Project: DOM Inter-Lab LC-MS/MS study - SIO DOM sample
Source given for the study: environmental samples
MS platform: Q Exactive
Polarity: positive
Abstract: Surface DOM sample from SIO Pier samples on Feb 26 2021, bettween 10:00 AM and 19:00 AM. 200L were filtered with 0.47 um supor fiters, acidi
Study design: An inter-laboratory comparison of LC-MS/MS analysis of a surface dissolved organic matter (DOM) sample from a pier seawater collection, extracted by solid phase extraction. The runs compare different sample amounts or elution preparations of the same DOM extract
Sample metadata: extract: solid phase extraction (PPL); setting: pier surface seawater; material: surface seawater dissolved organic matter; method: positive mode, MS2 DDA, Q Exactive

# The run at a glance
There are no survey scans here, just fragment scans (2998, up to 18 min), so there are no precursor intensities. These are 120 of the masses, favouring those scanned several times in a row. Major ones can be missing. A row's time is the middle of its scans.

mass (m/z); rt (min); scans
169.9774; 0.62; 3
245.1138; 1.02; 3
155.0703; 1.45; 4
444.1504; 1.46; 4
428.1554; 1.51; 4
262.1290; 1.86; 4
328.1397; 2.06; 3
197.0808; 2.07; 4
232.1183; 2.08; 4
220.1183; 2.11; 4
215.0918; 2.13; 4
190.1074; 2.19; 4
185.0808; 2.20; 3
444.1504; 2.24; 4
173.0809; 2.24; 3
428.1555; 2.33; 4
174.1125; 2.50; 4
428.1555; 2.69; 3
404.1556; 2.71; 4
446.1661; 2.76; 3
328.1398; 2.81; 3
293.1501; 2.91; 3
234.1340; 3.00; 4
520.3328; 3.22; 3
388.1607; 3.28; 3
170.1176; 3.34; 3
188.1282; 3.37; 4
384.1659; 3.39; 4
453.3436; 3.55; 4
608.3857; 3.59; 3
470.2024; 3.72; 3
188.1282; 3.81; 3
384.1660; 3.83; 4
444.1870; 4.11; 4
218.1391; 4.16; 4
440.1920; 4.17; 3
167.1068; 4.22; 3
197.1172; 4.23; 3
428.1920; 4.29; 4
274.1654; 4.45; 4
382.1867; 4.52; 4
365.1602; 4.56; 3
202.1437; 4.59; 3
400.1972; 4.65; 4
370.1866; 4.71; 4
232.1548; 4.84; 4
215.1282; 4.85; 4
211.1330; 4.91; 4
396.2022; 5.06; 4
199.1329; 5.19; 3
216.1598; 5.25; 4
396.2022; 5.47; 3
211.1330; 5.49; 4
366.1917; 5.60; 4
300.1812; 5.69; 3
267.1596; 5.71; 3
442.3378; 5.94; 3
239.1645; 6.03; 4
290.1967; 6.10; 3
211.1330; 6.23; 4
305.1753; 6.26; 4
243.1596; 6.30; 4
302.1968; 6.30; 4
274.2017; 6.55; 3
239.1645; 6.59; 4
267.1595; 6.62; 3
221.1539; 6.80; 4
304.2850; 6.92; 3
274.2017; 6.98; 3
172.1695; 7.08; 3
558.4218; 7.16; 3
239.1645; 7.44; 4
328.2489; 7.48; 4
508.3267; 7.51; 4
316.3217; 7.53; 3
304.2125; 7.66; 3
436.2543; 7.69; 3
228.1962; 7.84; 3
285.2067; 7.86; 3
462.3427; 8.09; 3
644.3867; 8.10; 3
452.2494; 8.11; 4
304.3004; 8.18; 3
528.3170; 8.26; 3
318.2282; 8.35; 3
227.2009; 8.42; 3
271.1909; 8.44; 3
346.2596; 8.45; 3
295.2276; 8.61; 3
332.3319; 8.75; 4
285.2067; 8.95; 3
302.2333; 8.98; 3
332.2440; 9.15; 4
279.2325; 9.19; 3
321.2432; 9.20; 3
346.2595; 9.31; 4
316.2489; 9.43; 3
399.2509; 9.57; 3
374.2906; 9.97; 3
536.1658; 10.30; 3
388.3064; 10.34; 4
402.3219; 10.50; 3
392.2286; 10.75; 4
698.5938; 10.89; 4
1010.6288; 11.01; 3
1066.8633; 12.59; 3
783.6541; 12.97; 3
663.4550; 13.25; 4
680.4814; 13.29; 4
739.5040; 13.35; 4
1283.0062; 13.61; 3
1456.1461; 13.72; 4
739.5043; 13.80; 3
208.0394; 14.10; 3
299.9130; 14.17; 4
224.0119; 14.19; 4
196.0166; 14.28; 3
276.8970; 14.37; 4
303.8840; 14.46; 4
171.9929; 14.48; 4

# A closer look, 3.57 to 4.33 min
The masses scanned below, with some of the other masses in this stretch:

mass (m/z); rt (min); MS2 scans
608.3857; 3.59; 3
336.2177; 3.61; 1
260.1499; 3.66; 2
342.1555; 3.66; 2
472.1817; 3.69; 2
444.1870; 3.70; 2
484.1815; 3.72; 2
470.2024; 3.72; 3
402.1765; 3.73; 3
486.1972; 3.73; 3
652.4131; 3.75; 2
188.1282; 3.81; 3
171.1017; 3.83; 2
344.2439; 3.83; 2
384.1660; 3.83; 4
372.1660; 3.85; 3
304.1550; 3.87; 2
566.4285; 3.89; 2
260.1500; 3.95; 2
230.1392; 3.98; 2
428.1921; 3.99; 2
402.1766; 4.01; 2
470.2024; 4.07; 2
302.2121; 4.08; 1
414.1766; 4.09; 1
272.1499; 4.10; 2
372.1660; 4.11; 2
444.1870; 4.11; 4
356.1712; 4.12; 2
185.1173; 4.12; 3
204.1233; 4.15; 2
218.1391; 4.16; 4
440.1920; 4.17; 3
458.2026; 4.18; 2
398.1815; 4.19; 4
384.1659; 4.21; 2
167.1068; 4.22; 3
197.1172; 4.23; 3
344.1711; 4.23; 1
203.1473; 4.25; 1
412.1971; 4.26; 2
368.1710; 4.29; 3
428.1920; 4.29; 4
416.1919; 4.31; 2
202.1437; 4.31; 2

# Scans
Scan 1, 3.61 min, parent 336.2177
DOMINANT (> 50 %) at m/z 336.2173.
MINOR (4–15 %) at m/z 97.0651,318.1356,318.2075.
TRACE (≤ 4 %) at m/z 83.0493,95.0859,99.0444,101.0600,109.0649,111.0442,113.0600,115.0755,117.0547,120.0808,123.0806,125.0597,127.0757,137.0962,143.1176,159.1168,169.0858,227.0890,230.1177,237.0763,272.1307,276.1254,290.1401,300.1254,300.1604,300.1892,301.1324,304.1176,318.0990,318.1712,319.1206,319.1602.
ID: Best ion formula, uncertain: C19H30NO4+.
Peak formulas, by exact mass: m/z 336.2173 precursor | m/z 318.2075 C19H28NO3+ | m/z 169.0858 C9H13O3+ | m/z 159.1168 C12H15+ | m/z 137.0962 C9H13O+ | m/z 127.0757 C7H11O2+ | m/z 125.0597 C7H9O2+ | m/z 120.0808 C8H10N+ | m/z 117.0547 C5H9O3+ | m/z 115.0755 C6H11O2+ | m/z 113.0600 C6H9O2+ | m/z 111.0442 C6H7O2+ | m/z 109.0649 C7H9O+ | m/z 101.0600 C5H9O2+ | m/z 99.0444 C5H7O2+ | m/z 97.0651 C6H9O+ | m/z 95.0859 C7H11+ | m/z 83.0493 C5H7O+
Ranked candidates for C19H26O4 [M+NH4]+: CC12CCC3C(C(O)CC4=CC(=O)CCC43C)C1CCC(=O)O2, p=4% | CC12CC(O)C3C(CCC4=CC(=O)CCC43C)C1CCC(=O)O2, p=4% | CC12CCC3C(CCC4=CC(=O)CCC43C)C1CC(O)C(=O)O2, p=4% | none of these, p=88%

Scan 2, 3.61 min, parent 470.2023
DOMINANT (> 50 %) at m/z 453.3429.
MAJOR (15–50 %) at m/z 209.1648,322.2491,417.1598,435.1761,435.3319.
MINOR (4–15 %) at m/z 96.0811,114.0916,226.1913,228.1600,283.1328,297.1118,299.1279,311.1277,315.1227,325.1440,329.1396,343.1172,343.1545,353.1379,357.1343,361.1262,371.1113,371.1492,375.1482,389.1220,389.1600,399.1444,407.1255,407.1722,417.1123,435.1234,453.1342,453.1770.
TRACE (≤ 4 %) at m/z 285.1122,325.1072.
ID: Ion C22H32NO10+, likely [M+NH4]+ of C22H28O10; structure open. Much of the strong signal is not assigned to this ion.

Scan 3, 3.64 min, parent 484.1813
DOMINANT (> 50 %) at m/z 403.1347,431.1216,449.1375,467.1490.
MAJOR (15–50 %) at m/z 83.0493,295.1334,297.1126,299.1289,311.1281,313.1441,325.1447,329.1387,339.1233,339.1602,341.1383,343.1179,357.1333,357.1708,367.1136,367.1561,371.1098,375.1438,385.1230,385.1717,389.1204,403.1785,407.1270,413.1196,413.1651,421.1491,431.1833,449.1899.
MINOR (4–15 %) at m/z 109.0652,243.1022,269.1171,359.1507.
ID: Ion formula C22H30NO11+; adduct and structure open.

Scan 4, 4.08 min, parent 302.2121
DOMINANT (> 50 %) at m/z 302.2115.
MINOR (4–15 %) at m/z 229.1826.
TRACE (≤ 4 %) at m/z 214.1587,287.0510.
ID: Best ion formula, uncertain: C19H28NO2+.
Peak formulas, by exact mass: m/z 302.2115 precursor | m/z 229.1826 C16H23N+• | m/z 214.1587 C15H20N+

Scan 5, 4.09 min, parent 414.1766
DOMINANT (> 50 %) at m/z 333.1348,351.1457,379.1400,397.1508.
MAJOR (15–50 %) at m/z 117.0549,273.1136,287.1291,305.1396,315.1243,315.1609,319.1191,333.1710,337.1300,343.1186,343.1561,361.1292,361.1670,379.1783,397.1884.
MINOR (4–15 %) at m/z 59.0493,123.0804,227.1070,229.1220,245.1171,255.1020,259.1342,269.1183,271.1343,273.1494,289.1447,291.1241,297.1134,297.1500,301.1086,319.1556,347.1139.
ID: Ion C19H28NO9+, likely [M+NH4]+ of C19H24O9; structure open.
Peak formulas, by exact mass: m/z 397.1508 C19H25O9+ | m/z 379.1400 C19H23O8+ | m/z 361.1292 C19H21O7+ | m/z 351.1457 C18H23O7+ | m/z 347.1139 C18H19O7+ | m/z 343.1186 C19H19O6+ | m/z 337.1300 C17H21O7+ | m/z 333.1348 C18H21O6+ | m/z 319.1556 C18H23O5+ | m/z 319.1191 C17H19O6+ | m/z 315.1243 C18H19O5+ | m/z 305.1396 C17H21O5+ | m/z 301.1086 C17H17O5+ | m/z 297.1134 C18H17O4+ | m/z 291.1241 C16H19O5+ | m/z 289.1447 C17H21O4+ | m/z 287.1291 C17H19O4+ | m/z 273.1494 C17H21O3+ | m/z 273.1136 C16H17O4+ | m/z 271.1343 C17H19O3+ | m/z 269.1183 C17H17O3+ | m/z 259.1342 C16H19O3+ | m/z 255.1020 C16H15O3+ | m/z 245.1171 C15H17O3+ | m/z 229.1220 C15H17O2+ | m/z 227.1070 C15H15O2+ | m/z 117.0549 C5H9O3+ | m/z 59.0493 C3H7O+

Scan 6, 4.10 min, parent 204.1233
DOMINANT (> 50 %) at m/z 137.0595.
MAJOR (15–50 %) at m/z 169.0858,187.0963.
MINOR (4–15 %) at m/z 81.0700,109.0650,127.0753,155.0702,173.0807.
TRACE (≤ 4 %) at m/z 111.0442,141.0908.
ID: Ion formula C9H18NO4+; adduct and structure open.
Peak formulas, by exact mass: m/z 187.0963 C9H15O4+ | m/z 173.0807 C8H13O4+ | m/z 169.0858 C9H13O3+ | m/z 155.0702 C8H11O3+ | m/z 137.0595 C8H9O2+ | m/z 127.0753 C7H11O2+ | m/z 109.0650 C7H9O+ | m/z 81.0700 C6H9+

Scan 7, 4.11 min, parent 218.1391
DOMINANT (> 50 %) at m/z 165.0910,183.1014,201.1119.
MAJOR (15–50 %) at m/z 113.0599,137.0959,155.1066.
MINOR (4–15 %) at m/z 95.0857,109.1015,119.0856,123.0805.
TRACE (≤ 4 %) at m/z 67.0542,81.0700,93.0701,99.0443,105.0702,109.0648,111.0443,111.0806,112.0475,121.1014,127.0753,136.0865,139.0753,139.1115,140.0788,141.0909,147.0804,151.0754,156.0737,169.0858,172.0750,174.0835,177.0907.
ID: Ion C10H20NO4+, likely [M+NH4]+ of C10H16O4; structure open.
Peak formulas, by exact mass: m/z 201.1119 C10H17O4+ | m/z 183.1014 C10H15O3+ | m/z 165.0910 C10H13O2+ | m/z 155.1066 C9H15O2+ | m/z 137.0959 C9H13O+ | m/z 119.0856 C9H11+ | m/z 113.0599 C6H9O2+ | m/z 109.1015 C8H13+ | m/z 95.0857 C7H11+

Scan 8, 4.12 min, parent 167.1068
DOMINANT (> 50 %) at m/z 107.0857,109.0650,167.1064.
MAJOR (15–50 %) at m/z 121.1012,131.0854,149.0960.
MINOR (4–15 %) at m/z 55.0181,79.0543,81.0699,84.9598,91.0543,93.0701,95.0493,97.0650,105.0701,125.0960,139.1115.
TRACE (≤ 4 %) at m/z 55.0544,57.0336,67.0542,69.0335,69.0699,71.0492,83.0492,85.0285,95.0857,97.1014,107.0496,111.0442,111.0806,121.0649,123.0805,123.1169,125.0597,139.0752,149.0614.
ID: Ion formula C10H15O2+; adduct and structure open.
Peak formulas, by exact mass: m/z 167.1064 precursor | m/z 149.0960 C10H13O+ | m/z 139.1115 C9H15O+ | m/z 139.0752 C8H11O2+ | m/z 131.0854 C10H11+ | m/z 125.0960 C8H13O+ | m/z 121.0649 C8H9O+ | m/z 111.0806 C7H11O+ | m/z 109.0650 C7H9O+ | m/z 107.0857 C8H11+ | m/z 107.0496 C7H7O+ | m/z 105.0701 C8H9+ | m/z 97.0650 C6H9O+ | m/z 95.0857 C7H11+ | m/z 95.0493 C6H7O+ | m/z 93.0701 C7H9+ | m/z 91.0543 C7H7+ | m/z 83.0492 C5H7O+ | m/z 81.0699 C6H9+ | m/z 79.0543 C6H7+ | m/z 55.0181 C3H3O+

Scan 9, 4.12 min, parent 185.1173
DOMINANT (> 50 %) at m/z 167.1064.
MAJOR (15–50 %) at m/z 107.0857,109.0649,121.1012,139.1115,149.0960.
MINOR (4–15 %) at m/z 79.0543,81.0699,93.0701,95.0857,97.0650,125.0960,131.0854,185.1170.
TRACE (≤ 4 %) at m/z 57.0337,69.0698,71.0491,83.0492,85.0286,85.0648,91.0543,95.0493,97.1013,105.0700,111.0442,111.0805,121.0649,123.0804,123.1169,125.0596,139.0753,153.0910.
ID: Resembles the [M+H]+ spectrum of Loliolide (CC1(C)CC(O)CC2(C)OC(=O)C=C12, m/z 197.1172); the precursor differs by -C. That gives C10H16O3 ([M+H]+). Treat the relationship as a lead only.
Peak formulas, by exact mass: m/z 185.1170 precursor | m/z 167.1064 C10H15O2+ | m/z 149.0960 C10H13O+ | m/z 139.1115 C9H15O+ | m/z 139.0753 C8H11O2+ | m/z 131.0854 C10H11+ | m/z 125.0960 C8H13O+ | m/z 125.0596 C7H9O2+ | m/z 123.1169 C9H15+ | m/z 121.0649 C8H9O+ | m/z 111.0805 C7H11O+ | m/z 111.0442 C6H7O2+ | m/z 109.0649 C7H9O+ | m/z 107.0857 C8H11+ | m/z 105.0700 C8H9+ | m/z 97.1013 C7H13+ | m/z 97.0650 C6H9O+ | m/z 95.0857 C7H11+ | m/z 95.0493 C6H7O+ | m/z 93.0701 C7H9+ | m/z 91.0543 C7H7+ | m/z 83.0492 C5H7O+ | m/z 81.0699 C6H9+ | m/z 79.0543 C6H7+ | m/z 71.0491 C4H7O+ | m/z 69.0698 C5H9+

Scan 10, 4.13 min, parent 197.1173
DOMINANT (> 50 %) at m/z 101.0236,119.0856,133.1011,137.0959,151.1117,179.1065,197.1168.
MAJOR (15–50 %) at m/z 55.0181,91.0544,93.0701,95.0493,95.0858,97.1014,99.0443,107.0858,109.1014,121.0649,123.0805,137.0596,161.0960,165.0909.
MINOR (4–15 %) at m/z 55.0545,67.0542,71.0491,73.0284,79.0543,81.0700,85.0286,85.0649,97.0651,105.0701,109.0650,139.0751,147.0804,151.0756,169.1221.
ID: Ion formula C11H17O3+; adduct and structure open. Possibly formed in the source.
Peak formulas, by exact mass: m/z 197.1168 precursor | m/z 179.1065 C11H15O2+ | m/z 169.1221 C10H17O2+ | m/z 165.0909 C10H13O2+ | m/z 161.0960 C11H13O+ | m/z 151.1117 C10H15O+ | m/z 151.0756 C9H11O2+ | m/z 147.0804 C10H11O+ | m/z 139.0751 C8H11O2+ | m/z 137.0959 C9H13O+ | m/z 137.0596 C8H9O2+ | m/z 133.1011 C10H13+ | m/z 121.0649 C8H9O+ | m/z 119.0856 C9H11+ | m/z 109.1014 C8H13+ | m/z 109.0650 C7H9O+ | m/z 107.0858 C8H11+ | m/z 105.0701 C8H9+ | m/z 101.0236 C4H5O3+ | m/z 99.0443 C5H7O2+ | m/z 97.1014 C7H13+ | m/z 97.0651 C6H9O+ | m/z 95.0858 C7H11+ | m/z 95.0493 C6H7O+ | m/z 93.0701 C7H9+ | m/z 91.0544 C7H7+ | m/z 85.0649 C5H9O+ | m/z 85.0286 C4H5O2+ | m/z 81.0700 C6H9+ | m/z 79.0543 C6H7+ | m/z 73.0284 C3H5O2+ | m/z 71.0491 C4H7O+ | m/z 67.0542 C5H7+ | m/z 55.0545 C4H7+ | m/z 55.0181 C3H3O+

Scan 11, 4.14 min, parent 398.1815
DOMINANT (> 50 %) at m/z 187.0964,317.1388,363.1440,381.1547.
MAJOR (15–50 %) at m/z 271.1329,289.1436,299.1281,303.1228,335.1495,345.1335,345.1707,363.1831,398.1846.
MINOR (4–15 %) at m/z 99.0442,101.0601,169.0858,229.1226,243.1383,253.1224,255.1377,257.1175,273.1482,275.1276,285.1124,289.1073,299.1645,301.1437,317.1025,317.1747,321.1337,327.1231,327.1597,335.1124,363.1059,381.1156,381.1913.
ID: Ion C19H28NO8+, likely [M+NH4]+ of C19H24O8; structure open.
Peak formulas, by exact mass: m/z 398.1846 precursor | m/z 381.1547 C19H25O8+ | m/z 363.1440 C19H23O7+ | m/z 345.1335 C19H21O6+ | m/z 335.1495 C18H23O6+ | m/z 335.1124 C17H19O7+ | m/z 327.1231 C19H19O5+ | m/z 321.1337 C17H21O6+ | m/z 317.1388 C18H21O5+ | m/z 317.1025 C17H17O6+ | m/z 303.1228 C17H19O5+ | m/z 301.1437 C18H21O4+ | m/z 299.1281 C18H19O4+ | m/z 289.1436 C17H21O4+ | m/z 289.1073 C16H17O5+ | m/z 285.1124 C17H17O4+ | m/z 275.1276 C16H19O4+ | m/z 273.1482 C17H21O3+ | m/z 271.1329 C17H19O3+ | m/z 257.1175 C16H17O3+ | m/z 255.1377 C17H19O2+ | m/z 253.1224 C17H17O2+ | m/z 243.1383 C16H19O2+ | m/z 229.1226 C15H17O2+ | m/z 187.0964 C9H15O4+ | m/z 169.0858 C9H13O3+ | m/z 101.0601 C5H9O2+ | m/z 99.0442 C5H7O2+

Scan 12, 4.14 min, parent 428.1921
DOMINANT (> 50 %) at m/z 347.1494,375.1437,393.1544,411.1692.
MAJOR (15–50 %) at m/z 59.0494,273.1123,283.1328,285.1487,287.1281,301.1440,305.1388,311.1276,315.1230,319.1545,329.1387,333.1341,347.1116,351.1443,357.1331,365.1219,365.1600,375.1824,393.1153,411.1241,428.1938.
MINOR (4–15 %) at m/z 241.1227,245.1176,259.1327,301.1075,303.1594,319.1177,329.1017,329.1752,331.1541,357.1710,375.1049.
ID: Ion C20H30NO9+, likely [M+NH4]+ of C20H26O9; structure open.
Peak formulas, by exact mass: m/z 428.1938 precursor | m/z 393.1544 C20H25O8+ | m/z 375.1437 C20H23O7+ | m/z 365.1600 C19H25O7+ | m/z 365.1219 C18H21O8+ | m/z 357.1331 C20H21O6+ | m/z 351.1443 C18H23O7+ | m/z 347.1494 C19H23O6+ | m/z 347.1116 C18H19O7+ | m/z 333.1341 C18H21O6+ | m/z 331.1541 C19H23O5+ | m/z 329.1387 C19H21O5+ | m/z 329.1017 C18H17O6+ | m/z 319.1545 C18H23O5+ | m/z 319.1177 C17H19O6+ | m/z 315.1230 C18H19O5+ | m/z 311.1276 C19H19O4+ | m/z 305.1388 C17H21O5+ | m/z 303.1594 C18H23O4+ | m/z 301.1440 C18H21O4+ | m/z 301.1075 C17H17O5+ | m/z 287.1281 C17H19O4+ | m/z 285.1487 C18H21O3+ | m/z 283.1328 C18H19O3+ | m/z 259.1327 C16H19O3+ | m/z 245.1176 C15H17O3+ | m/z 59.0494 C3H7O+

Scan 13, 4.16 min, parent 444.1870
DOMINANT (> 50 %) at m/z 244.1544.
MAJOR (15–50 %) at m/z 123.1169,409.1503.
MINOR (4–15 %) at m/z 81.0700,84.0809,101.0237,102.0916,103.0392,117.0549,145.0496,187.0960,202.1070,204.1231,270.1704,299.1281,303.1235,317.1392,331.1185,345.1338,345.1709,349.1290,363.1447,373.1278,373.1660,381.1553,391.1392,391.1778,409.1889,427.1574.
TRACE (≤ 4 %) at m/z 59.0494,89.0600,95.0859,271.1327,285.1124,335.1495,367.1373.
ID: Best ion formula, uncertain: C20H30NO10+.
Peak formulas, by exact mass: m/z 409.1503 C20H25O9+ | m/z 391.1392 C20H23O8+ | m/z 381.1553 C19H25O8+ | m/z 373.1278 C20H21O7+ | m/z 363.1447 C19H23O7+ | m/z 349.1290 C18H21O7+ | m/z 345.1338 C19H21O6+ | m/z 331.1185 C18H19O6+ | m/z 317.1392 C18H21O5+ | m/z 303.1235 C17H19O5+ | m/z 299.1281 C18H19O4+ | m/z 270.1704 C14H24NO4+ | m/z 244.1544 C12H22NO4+ | m/z 204.1231 C9H18NO4+ | m/z 202.1070 C9H16NO4+ | m/z 187.0960 C9H15O4+ | m/z 145.0496 C6H9O4+ | m/z 123.1169 C9H15+ | m/z 117.0549 C5H9O3+ | m/z 103.0392 C4H7O3+ | m/z 101.0237 C4H5O3+ | m/z 81.0700 C6H9+

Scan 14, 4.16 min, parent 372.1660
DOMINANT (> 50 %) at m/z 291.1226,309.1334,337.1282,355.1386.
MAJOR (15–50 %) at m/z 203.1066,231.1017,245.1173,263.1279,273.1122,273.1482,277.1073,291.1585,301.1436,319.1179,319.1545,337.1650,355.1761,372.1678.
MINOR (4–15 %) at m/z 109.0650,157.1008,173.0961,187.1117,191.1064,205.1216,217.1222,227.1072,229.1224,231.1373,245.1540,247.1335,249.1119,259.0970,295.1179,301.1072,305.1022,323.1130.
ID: Ion C17H26NO8+, likely [M+NH4]+ of C17H22O8; structure open.
Peak formulas, by exact mass: m/z 372.1678 precursor | m/z 355.1386 C17H23O8+ | m/z 337.1282 C17H21O7+ | m/z 323.1130 C16H19O7+ | m/z 319.1179 C17H19O6+ | m/z 309.1334 C16H21O6+ | m/z 305.1022 C16H17O6+ | m/z 301.1072 C17H17O5+ | m/z 295.1179 C15H19O6+ | m/z 291.1226 C16H19O5+ | m/z 277.1073 C15H17O5+ | m/z 273.1122 C16H17O4+ | m/z 263.1279 C15H19O4+ | m/z 259.0970 C15H15O4+ | m/z 249.1119 C14H17O4+ | m/z 247.1335 C15H19O3+ | m/z 245.1540 C16H21O2+ | m/z 245.1173 C15H17O3+ | m/z 231.1373 C15H19O2+ | m/z 231.1017 C14H15O3+ | m/z 229.1224 C15H17O2+ | m/z 227.1072 C15H15O2+ | m/z 217.1222 C14H17O2+ | m/z 205.1216 C13H17O2+ | m/z 203.1066 C13H15O2+ | m/z 191.1064 C12H15O2+ | m/z 187.1117 C13H15O+ | m/z 173.0961 C12H13O+ | m/z 157.1008 C12H13+ | m/z 109.0650 C7H9O+

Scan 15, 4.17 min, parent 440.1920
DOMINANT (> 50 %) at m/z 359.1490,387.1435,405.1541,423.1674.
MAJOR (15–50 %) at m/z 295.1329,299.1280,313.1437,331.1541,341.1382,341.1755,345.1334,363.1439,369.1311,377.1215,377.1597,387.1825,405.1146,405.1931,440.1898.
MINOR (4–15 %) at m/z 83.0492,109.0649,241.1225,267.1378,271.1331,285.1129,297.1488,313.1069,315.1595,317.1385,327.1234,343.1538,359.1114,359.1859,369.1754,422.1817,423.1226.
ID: Ion C21H30NO9+, likely [M+NH4]+ of C21H26O9; structure open.
Peak formulas, by exact mass: m/z 440.1898 precursor | m/z 423.1674 C21H27O9+ | m/z 422.1817 C21H28NO8+ | m/z 405.1541 C21H25O8+ | m/z 387.1435 C21H23O7+ | m/z 377.1597 C20H25O7+ | m/z 377.1215 C19H21O8+ | m/z 363.1439 C19H23O7+ | m/z 359.1490 C20H23O6+ | m/z 359.1114 C19H19O7+ | m/z 345.1334 C19H21O6+ | m/z 343.1538 C20H23O5+ | m/z 341.1382 C20H21O5+ | m/z 331.1541 C19H23O5+ | m/z 327.1234 C19H19O5+ | m/z 317.1385 C18H21O5+ | m/z 315.1595 C19H23O4+ | m/z 313.1437 C19H21O4+ | m/z 313.1069 C18H17O5+ | m/z 299.1280 C18H19O4+ | m/z 297.1488 C19H21O3+ | m/z 295.1329 C19H19O3+ | m/z 271.1331 C17H19O3+ | m/z 267.1378 C18H19O2+ | m/z 241.1225 C16H17O2+ | m/z 109.0649 C7H9O+ | m/z 83.0492 C5H7O+

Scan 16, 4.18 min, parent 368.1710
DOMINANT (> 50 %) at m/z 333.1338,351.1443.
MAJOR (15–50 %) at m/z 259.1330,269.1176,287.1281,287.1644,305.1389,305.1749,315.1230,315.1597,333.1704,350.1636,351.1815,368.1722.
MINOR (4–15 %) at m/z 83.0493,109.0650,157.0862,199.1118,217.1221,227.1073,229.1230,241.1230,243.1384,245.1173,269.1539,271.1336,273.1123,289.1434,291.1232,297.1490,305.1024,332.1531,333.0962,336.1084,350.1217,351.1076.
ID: Ion C18H26NO7+, likely [M+NH4]+ of C18H22O7; structure open.
Peak formulas, by exact mass: m/z 368.1722 precursor | m/z 351.1443 C18H23O7+ | m/z 333.1338 C18H21O6+ | m/z 315.1230 C18H19O5+ | m/z 305.1389 C17H21O5+ | m/z 305.1024 C16H17O6+ | m/z 291.1232 C16H19O5+ | m/z 289.1434 C17H21O4+ | m/z 287.1281 C17H19O4+ | m/z 273.1123 C16H17O4+ | m/z 271.1336 C17H19O3+ | m/z 269.1176 C17H17O3+ | m/z 259.1330 C16H19O3+ | m/z 245.1173 C15H17O3+ | m/z 243.1384 C16H19O2+ | m/z 241.1230 C16H17O2+ | m/z 229.1230 C15H17O2+ | m/z 227.1073 C15H15O2+ | m/z 217.1221 C14H17O2+ | m/z 199.1118 C14H15O+ | m/z 157.0862 C8H13O3+ | m/z 109.0650 C7H9O+ | m/z 83.0493 C5H7O+

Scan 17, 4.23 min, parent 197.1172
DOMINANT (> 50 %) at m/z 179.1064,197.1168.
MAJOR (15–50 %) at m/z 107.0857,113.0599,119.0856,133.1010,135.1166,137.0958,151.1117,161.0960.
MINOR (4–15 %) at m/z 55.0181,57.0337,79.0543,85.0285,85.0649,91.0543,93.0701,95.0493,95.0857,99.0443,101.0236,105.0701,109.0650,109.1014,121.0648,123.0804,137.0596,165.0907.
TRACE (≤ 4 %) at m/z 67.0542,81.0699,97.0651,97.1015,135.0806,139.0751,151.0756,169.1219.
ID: [M+H]+ of C11H16O3, probably Loliolide, CC1(C)CC(O)CC2(C)OC(=O)C=C12. Class: Benzofurans.
Peak formulas, by exact mass: m/z 197.1168 precursor | m/z 179.1064 C11H15O2+ | m/z 165.0907 C10H13O2+ | m/z 161.0960 C11H13O+ | m/z 151.1117 C10H15O+ | m/z 137.0958 C9H13O+ | m/z 137.0596 C8H9O2+ | m/z 135.1166 C10H15+ | m/z 133.1010 C10H13+ | m/z 121.0648 C8H9O+ | m/z 119.0856 C9H11+ | m/z 113.0599 C6H9O2+ | m/z 109.1014 C8H13+ | m/z 109.0650 C7H9O+ | m/z 107.0857 C8H11+ | m/z 105.0701 C8H9+ | m/z 101.0236 C4H5O3+ | m/z 99.0443 C5H7O2+ | m/z 97.0651 C6H9O+ | m/z 95.0857 C7H11+ | m/z 95.0493 C6H7O+ | m/z 93.0701 C7H9+ | m/z 91.0543 C7H7+ | m/z 85.0649 C5H9O+ | m/z 85.0285 C4H5O2+ | m/z 79.0543 C6H7+ | m/z 57.0337 C3H5O+ | m/z 55.0181 C3H3O+
Ranked candidates for C11H16O3 [M+H]+: Loliolide, CC1(C)CC(O)CC2(C)OC(=O)C=C12, p=82% | none of these, p=18%

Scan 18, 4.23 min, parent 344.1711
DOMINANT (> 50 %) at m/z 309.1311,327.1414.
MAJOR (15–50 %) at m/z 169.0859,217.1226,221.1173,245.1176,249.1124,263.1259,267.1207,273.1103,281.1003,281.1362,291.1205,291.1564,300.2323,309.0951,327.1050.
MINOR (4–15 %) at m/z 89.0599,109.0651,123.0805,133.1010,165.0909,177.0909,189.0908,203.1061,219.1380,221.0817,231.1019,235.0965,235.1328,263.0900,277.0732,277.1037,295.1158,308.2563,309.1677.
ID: By mass alone: 133.1010 C10H13+, 109.0651 C7H9O+, 89.0599 C4H9O2+.

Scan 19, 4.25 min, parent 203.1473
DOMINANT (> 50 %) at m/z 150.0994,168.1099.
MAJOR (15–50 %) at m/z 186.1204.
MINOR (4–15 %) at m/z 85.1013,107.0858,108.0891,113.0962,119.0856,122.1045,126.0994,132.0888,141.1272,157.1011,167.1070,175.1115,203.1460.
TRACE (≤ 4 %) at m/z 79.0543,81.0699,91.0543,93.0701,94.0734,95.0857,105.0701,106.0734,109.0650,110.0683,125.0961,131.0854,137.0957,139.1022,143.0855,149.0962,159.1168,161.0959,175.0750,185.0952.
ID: Ion formula C10H20NO3+; adduct and structure open. The selected precursor is its M+1 isotope peak.

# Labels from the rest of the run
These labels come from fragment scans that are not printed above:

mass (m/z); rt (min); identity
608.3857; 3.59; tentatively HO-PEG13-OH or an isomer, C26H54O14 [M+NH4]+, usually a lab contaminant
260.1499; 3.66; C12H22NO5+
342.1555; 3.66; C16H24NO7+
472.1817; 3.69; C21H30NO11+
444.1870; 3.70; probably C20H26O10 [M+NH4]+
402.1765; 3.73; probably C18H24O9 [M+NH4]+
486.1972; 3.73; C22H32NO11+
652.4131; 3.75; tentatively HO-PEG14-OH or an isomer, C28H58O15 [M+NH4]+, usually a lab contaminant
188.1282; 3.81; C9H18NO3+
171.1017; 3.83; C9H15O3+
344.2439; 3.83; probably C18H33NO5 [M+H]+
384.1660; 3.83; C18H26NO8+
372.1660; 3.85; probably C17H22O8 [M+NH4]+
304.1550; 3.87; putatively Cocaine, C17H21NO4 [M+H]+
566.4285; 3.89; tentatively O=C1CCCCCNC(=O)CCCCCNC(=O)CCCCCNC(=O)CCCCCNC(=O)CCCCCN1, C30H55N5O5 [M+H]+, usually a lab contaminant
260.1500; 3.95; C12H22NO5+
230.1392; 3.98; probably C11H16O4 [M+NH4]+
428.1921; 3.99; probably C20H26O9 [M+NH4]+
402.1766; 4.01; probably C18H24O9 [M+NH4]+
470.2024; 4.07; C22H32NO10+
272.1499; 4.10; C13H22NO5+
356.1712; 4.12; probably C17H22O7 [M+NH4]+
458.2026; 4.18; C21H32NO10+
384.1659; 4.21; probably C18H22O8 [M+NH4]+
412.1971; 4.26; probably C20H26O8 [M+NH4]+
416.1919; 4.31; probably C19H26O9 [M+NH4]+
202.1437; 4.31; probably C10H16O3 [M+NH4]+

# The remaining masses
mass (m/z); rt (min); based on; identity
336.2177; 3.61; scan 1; tentatively C19H30NO4+
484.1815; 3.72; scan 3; probably C22H30NO11+
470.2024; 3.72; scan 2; probably C22H28O10 [M+NH4]+ (the spectrum may be mixed)
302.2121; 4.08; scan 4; tentatively C19H28NO2+
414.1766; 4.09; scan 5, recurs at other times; probably C19H24O9 [M+NH4]+ (perhaps background, or a peak's tail)
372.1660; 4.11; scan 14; probably C17H22O8 [M+NH4]+
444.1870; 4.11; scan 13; tentatively C20H30NO10+
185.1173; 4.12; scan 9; probably C10H16O3 [M+H]+
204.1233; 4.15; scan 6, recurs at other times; C9H18NO4+ (perhaps background, or a peak's tail)
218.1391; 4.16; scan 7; probably C10H16O4 [M+NH4]+
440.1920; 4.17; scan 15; probably C21H26O9 [M+NH4]+
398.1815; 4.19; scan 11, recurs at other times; probably C19H24O8 [M+NH4]+ (perhaps background, or a peak's tail)
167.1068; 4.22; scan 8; C10H15O2+
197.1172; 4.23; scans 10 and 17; likely Loliolide, C11H16O3 [M+H]+
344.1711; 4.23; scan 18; unknown
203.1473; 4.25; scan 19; perhaps an isotope peak of C10H20NO3+
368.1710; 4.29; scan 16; probably C18H22O7 [M+NH4]+
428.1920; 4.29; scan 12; probably C20H26O9 [M+NH4]+